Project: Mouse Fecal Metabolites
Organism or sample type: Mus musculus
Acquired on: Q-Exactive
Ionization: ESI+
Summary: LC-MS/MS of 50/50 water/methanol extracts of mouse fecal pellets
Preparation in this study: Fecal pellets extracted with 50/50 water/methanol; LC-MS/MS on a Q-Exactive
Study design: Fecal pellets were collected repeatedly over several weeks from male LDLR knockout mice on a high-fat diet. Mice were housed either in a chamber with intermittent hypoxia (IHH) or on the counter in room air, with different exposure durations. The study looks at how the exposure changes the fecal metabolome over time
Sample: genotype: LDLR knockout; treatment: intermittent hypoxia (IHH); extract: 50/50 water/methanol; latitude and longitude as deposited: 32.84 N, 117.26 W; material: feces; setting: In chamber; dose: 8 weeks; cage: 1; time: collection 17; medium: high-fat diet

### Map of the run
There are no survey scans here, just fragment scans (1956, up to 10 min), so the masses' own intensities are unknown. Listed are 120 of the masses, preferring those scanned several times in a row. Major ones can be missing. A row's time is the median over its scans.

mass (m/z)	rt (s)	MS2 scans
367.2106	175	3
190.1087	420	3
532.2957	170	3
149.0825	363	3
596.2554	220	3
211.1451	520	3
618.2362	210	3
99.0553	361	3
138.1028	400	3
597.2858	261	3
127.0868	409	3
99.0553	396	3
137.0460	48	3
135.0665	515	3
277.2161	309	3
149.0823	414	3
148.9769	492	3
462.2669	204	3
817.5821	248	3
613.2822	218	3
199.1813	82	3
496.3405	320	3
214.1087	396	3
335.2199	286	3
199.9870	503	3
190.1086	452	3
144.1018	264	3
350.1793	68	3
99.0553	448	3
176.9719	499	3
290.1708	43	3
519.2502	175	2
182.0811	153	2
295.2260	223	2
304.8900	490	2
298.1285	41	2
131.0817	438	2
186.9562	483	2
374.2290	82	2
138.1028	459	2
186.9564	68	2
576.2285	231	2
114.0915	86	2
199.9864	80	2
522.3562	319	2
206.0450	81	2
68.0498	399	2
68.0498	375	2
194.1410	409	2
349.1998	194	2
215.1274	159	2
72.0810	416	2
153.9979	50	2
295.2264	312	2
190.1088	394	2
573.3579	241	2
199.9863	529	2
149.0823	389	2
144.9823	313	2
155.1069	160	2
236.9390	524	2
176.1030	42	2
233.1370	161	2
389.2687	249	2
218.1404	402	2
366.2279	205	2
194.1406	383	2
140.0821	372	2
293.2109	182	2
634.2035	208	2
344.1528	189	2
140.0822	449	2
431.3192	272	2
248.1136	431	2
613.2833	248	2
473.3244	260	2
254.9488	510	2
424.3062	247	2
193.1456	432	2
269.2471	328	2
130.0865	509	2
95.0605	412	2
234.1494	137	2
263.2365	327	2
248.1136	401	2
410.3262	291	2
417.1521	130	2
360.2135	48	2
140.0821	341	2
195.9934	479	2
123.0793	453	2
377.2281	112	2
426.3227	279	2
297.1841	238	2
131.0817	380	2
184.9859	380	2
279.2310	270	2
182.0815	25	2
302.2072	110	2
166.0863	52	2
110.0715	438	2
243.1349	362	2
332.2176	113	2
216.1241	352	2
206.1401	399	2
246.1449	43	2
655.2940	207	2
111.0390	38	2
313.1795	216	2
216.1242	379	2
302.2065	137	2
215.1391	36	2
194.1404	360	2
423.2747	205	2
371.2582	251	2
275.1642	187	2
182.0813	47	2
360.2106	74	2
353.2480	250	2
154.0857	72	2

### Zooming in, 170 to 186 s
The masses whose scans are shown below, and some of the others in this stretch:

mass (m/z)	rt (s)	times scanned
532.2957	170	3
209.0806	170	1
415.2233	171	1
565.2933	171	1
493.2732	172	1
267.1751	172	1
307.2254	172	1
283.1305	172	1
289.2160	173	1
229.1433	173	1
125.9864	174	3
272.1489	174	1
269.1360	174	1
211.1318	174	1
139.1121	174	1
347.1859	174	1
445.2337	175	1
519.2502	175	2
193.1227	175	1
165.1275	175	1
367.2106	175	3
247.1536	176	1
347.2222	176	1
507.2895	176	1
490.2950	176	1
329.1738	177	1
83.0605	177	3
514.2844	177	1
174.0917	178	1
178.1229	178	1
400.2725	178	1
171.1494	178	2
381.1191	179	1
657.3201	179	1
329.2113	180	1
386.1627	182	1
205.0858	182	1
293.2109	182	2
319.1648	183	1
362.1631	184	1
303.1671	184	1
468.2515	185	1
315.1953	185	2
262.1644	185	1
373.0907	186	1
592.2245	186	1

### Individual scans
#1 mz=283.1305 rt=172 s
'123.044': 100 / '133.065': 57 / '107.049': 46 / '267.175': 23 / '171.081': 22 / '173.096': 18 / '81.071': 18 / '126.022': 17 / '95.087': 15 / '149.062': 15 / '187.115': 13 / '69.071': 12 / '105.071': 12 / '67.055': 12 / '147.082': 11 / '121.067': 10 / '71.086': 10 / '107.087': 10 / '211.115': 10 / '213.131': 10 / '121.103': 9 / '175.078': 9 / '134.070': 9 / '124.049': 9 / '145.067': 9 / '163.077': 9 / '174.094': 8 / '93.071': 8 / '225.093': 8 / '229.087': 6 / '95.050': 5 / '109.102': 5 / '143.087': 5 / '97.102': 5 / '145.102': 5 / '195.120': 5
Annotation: Small ions: 109.102 C8H13+, 95.050 C6H7O+, 93.071 C7H9+, 81.071 C6H9+, 71.086 C5H11+, 69.071 C5H9+, 67.055 C5H7+.

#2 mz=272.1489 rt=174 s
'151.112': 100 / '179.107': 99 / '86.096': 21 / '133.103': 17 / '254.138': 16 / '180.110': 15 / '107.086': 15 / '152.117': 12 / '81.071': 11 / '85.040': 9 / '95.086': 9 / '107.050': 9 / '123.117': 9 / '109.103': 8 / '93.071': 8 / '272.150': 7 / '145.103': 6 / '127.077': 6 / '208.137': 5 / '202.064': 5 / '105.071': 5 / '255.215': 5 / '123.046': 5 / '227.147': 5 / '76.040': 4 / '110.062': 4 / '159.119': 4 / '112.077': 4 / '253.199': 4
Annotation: Ion C13H22NO5+, likely [M+H]+ of C13H21NO5; structure open. Confidence 0.88. Likely class: Carboxylic acids and derivatives.
Fragment ions: 76.040 C2H6NO2+; 81.071 C6H9+; 86.096 C5H12N+; 93.071 C7H9+; 95.086 C7H11+; 107.086 C8H11+; 123.117 C9H15+; 151.112 C10H15O+; 179.107 C11H15O2+; 254.138 C13H20NO4+; 272.150 precursor

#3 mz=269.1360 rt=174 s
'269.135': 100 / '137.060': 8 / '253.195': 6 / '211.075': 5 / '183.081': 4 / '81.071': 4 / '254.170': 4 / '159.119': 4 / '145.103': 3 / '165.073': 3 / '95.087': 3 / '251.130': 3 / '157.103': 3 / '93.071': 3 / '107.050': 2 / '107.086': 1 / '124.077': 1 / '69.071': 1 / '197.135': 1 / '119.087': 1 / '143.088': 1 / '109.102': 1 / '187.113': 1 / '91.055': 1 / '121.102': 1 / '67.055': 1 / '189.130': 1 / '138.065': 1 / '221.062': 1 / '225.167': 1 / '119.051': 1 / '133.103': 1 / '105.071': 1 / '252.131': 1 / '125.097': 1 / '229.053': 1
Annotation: Ion C12H22NaO5+, likely [M+Na]+ of C12H22O5; structure open.

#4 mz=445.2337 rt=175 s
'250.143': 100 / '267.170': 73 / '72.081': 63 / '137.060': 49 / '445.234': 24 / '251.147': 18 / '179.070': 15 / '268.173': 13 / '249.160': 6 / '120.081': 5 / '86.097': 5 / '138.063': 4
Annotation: Tentatively JBIR-94, COc1cc(CCC(=O)NCCCCNC(=O)CCc2ccc(O)c(OC)c2)ccc1O (C24H32N2O6, [M+H]+). Confidence 0.70. Likely class: Phenols.
Fragment ions: 72.081 C4H10N+; 86.097 C5H12N+; 120.081 C8H10N+; 137.060 C8H9O2+; 179.070 C10H11O3+; 249.160 C14H21N2O2+; 250.143 C14H20NO3+; 267.170 C14H23N2O3+; 445.234 precursor
Structure candidates for C24H32N2O6 [M+H]+, most likely first: 0.70 JBIR-94, COc1cc(CCC(=O)NCCCCNC(=O)CCc2ccc(O)c(OC)c2)ccc1O; 0.30 other

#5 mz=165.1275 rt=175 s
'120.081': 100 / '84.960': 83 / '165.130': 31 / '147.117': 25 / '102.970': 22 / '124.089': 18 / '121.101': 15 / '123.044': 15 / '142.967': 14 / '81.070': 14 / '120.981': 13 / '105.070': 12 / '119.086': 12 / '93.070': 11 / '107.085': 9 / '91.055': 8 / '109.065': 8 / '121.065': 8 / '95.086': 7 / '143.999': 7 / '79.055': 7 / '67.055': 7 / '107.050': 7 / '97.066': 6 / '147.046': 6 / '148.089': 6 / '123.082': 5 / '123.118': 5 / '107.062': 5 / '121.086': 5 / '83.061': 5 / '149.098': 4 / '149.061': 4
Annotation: Neutral losses: H2O to 147.117, C2H6O to 119.086. Small ions: 147.117 C11H15+, 121.101 C9H13+, 120.081 C8H10N+, 119.086 C9H11+, 107.085 C8H11+, 105.070 C8H9+, 95.086 C7H11+, 93.070 C7H9+, 91.055 C7H7+, 81.070 C6H9+, 79.055 C6H7+, 67.055 C5H7+. Commonly read as 120.081 (phenylalanine immonium), though other structures fit.

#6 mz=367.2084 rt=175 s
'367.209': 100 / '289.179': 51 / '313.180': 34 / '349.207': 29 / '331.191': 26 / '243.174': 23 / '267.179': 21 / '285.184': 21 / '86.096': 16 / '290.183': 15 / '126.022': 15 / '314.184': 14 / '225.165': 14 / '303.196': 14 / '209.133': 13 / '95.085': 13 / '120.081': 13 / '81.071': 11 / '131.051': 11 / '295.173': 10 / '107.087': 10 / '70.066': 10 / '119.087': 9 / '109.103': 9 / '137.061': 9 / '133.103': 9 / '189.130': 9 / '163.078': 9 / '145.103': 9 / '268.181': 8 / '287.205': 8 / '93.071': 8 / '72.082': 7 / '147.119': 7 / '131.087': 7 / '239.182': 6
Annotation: Small ions: 120.081 C8H10N+, 95.085 C7H11+, 86.096 C5H12N+, 81.071 C6H9+, 72.082 C4H10N+, 70.066 C4H8N+. Commonly read as 120.081 (phenylalanine immonium), 86.096 (leucine or isoleucine immonium), 70.066 (proline immonium), though other structures fit.

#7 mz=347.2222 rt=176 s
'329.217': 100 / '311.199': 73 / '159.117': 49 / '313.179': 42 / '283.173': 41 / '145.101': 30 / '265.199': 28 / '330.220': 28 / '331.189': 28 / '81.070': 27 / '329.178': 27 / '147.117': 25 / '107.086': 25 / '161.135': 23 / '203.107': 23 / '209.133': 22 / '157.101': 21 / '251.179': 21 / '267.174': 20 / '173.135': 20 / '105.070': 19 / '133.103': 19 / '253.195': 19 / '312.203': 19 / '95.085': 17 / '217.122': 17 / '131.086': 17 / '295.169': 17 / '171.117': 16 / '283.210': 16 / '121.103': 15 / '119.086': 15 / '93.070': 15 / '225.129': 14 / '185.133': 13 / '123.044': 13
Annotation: Composition C21H31O4+; not identified further. Confidence 0.99.
Fragment ions: 81.070 C6H9+; 93.070 C7H9+; 95.085 C7H11+; 105.070 C8H9+; 107.086 C8H11+; 119.086 C9H11+; 123.044 C7H7O2+; 131.086 C10H11+; 145.101 C11H13+; 147.117 C11H15+; 157.101 C12H13+; 159.117 C12H15+; 171.117 C13H15+; 185.133 C14H17+; 203.107 C13H15O2+; 217.122 C14H17O2+; 251.179 C19H23+; 253.195 C19H25+; 267.174 C19H23O+; 295.169 C20H23O2+; 311.199 C21H27O2+; 313.179 C20H25O3+; 331.189 C20H27O4+

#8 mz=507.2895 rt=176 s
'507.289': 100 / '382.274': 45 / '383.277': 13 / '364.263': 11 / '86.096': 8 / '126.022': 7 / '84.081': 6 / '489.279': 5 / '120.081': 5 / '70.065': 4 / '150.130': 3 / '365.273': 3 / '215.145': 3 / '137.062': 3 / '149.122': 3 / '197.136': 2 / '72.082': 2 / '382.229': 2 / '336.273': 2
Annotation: Neutral losses: H2O to 489.279. Small ions: 120.081 C8H10N+, 86.096 C5H12N+, 84.081 C5H10N+, 72.082 C4H10N+, 70.065 C4H8N+. Commonly read as 86.096 (leucine or isoleucine immonium), though other structures fit.

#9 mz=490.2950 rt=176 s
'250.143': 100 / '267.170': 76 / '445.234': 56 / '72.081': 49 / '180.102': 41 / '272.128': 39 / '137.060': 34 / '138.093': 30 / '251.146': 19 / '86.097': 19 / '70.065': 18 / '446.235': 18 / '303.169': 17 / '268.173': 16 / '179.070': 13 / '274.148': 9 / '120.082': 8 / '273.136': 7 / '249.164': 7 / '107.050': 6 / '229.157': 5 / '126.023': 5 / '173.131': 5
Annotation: Best ion formula, uncertain: C26H40N3O6+. Confidence 0.55.
Fragment ions: 70.065 C4H8N+; 72.081 C4H10N+; 86.097 C5H12N+; 107.050 C7H7O+; 137.060 C8H9O2+; 179.070 C10H11O3+; 180.102 C10H14NO2+; 249.164 C19H21+; 250.143 C14H20NO3+; 267.170 C14H23N2O3+; 272.128 C16H18NO3+; 303.169 C17H23N2O3+; 445.234 C24H33N2O6+

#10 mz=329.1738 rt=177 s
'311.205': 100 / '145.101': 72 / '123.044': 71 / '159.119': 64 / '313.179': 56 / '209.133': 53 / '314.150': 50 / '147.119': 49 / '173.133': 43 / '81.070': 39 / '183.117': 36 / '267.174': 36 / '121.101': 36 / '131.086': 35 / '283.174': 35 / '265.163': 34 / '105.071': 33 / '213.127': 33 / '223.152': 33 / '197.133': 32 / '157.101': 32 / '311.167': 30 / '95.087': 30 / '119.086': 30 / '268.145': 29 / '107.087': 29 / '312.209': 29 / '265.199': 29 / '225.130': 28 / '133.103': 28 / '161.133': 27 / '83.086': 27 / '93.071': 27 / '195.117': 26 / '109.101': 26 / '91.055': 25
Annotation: Neutral losses: C5H8O4 to 197.133, C6H10O4 to 183.117. Small ions: 173.133 C13H17+, 161.133 C12H17+, 157.101 C12H13+, 145.101 C11H13+, 131.086 C10H11+, 121.101 C9H13+, 119.086 C9H11+, 109.101 C8H13+, 95.087 C7H11+, 93.071 C7H9+, 91.055 C7H7+, 83.086 C6H11+, 81.070 C6H9+. Commonly read as 91.055 (benzyl or tropylium), though other structures fit.

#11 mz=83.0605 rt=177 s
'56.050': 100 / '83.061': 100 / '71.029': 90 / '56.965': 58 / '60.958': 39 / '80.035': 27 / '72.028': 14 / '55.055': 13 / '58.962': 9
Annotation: Composition C4H7N2+; not identified further. A better scan would help confirm this. Much of the strong signal is not assigned to this ion.

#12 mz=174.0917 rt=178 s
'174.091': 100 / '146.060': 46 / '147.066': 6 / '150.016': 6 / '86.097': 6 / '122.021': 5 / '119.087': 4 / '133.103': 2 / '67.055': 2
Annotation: Ion C11H12NO+, likely [M+H]+ of C11H11NO; structure open. Confidence 0.83.
Fragment ions: 67.055 C5H7+; 146.060 C9H8NO+; 174.091 precursor

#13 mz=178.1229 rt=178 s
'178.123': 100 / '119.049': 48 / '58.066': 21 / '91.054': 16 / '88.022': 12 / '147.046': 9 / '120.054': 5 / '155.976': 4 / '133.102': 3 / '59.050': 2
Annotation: Composition C11H16NO+; not identified further. Confidence 1.00.
Fragment ions: 58.066 C3H8N+; 59.050 C3H7O+; 91.054 C7H7+; 119.049 C8H7O+; 133.102 C10H13+; 178.123 precursor
Structure candidates for C11H16NO [M]+, most likely first: 0.28 (3-formylphenyl)methyl-trimethylazanium, C[N+](C)(C)Cc1cccc(C=O)c1; 0.27 (2-formylphenyl)methyl-trimethylazanium, C[N+](C)(C)Cc1ccccc1C=O; 0.16 trimethyl(phenacyl)azanium, C[N+](C)(C)CC(=O)c1ccccc1; 0.04 (4-formylphenyl)methyl-trimethylazanium, C[N+](C)(C)Cc1ccc(C=O)cc1; 0.25 other

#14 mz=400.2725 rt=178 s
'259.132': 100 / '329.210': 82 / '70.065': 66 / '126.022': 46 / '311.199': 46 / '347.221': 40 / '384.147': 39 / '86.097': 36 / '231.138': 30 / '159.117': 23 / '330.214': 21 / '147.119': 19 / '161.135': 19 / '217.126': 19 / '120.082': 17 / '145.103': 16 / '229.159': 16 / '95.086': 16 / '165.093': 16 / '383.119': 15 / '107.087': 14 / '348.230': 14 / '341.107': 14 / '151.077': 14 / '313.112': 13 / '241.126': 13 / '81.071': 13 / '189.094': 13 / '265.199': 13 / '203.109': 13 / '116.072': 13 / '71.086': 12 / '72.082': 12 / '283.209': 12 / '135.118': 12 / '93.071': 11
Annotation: Small ions: 159.117 C12H15+, 95.086 C7H11+, 93.071 C7H9+, 86.097 C5H12N+, 81.071 C6H9+, 72.082 C4H10N+, 71.086 C5H11+, 70.065 C4H8N+. Commonly read as 86.097 (leucine or isoleucine immonium), 70.065 (proline immonium), though other structures fit.

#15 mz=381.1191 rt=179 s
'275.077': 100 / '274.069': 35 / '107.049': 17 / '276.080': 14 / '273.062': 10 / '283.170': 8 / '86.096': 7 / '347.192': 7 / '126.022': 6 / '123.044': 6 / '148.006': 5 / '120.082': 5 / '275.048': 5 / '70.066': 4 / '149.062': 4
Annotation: Best ion formula, uncertain: C19H17N4O5+. Confidence 0.66.
Fragment ions: 70.066 C4H8N+; 107.049 C7H7O+; 123.044 C7H7O2+; 273.062 C12H9N4O4+; 274.069 C12H10N4O4+•; 275.077 C12H11N4O4+

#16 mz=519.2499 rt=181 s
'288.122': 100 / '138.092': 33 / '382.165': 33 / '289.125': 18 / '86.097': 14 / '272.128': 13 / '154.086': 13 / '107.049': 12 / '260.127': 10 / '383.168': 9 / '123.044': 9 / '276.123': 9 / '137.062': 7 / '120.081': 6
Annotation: Best ion formula, uncertain: C30H35N2O6+. Confidence 0.54.
Fragment ions: 86.097 C5H12N+; 107.049 C7H7O+; 120.081 C8H10N+; 123.044 C7H7O2+; 138.092 C8H12NO+; 154.086 C8H12NO2+; 260.127 C15H18NO3+; 272.128 C16H18NO3+; 276.123 C15H18NO4+; 288.122 C16H18NO4+; 382.165 C22H24NO5+

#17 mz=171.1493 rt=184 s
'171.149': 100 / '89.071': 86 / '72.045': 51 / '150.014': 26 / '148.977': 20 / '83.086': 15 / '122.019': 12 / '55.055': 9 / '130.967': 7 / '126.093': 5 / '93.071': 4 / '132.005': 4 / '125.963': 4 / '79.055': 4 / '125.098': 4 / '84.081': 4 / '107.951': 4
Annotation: Tentatively 3-Cyclohexyl-1,1-dimethylurea, CN(C)C(=O)NC1CCCCC1 (C9H18N2O, [M+H]+). Confidence 0.62.
Fragment ions: 55.055 C4H7+; 72.045 C3H6NO+; 79.055 C6H7+; 83.086 C6H11+; 84.081 C5H10N+; 89.071 C3H9N2O+; 93.071 C7H9+; 171.149 precursor
Structure candidates for C9H18N2O [M+H]+, most likely first: 0.62 3-Cyclohexyl-1,1-dimethylurea, CN(C)C(=O)NC1CCCCC1; 0.38 other

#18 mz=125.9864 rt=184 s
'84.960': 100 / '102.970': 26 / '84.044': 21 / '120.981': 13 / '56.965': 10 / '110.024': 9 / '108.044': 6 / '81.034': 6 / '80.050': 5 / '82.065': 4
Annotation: Probably not a sample metabolite as such: calcium adduct ion, CaC3H4NO2+. Confidence 0.65.

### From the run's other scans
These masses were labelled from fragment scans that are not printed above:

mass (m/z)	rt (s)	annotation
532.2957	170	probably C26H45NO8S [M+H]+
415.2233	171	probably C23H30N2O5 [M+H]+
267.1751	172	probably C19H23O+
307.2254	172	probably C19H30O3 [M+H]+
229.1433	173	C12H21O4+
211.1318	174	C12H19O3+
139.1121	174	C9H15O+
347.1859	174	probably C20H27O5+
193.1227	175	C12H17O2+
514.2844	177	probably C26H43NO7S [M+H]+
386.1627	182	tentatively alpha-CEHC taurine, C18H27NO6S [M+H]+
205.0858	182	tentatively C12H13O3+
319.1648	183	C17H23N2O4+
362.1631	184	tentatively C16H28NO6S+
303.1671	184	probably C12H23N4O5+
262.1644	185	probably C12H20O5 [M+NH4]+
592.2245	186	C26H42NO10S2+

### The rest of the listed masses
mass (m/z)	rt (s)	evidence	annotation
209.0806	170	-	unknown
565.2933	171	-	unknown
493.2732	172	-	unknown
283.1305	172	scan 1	unknown
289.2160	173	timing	probably [M+H-H2O]+ of the molecule that gives 307.2254 (C19H30O3)
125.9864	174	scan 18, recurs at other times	probably a calcium adduct ion (perhaps background, or a peak's tail)
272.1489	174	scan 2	probably C13H21NO5 [M+H]+
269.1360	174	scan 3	probably C12H22O5 [M+Na]+
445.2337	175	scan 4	tentatively JBIR-94, C24H32N2O6 [M+H]+
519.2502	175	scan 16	tentatively C30H35N2O6+
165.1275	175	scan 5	unknown
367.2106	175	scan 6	unknown
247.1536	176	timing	probably [M+H]+ of the molecule that gives 269.1360 (C12H22O5)
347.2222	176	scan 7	C21H31O4+
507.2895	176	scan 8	unknown
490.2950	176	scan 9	tentatively C26H40N3O6+
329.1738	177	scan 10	unknown
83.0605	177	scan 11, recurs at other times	probably C4H7N2+ (the spectrum may be mixed) (perhaps background, or a peak's tail)
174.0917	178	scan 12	probably C11H11NO [M+H]+
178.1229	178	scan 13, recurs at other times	C11H16NO+ (perhaps background, or a peak's tail)
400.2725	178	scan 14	unknown
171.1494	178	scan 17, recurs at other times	tentatively 3-Cyclohexyl-1,1-dimethylurea, C9H18N2O [M+H]+ (perhaps background, or a peak's tail)
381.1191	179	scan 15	tentatively C19H17N4O5+
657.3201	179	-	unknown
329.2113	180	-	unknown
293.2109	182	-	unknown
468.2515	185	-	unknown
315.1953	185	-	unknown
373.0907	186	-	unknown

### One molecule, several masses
- At 172 s, 2 masses probably come from one molecule, C19H30O3: 307.2254 [M+H]+ and 289.2160 [M+H-H2O]+.
- At 174 s, 2 masses probably come from one molecule, C12H22O5: 269.1360 [M+Na]+ and 247.1536 [M+H]+.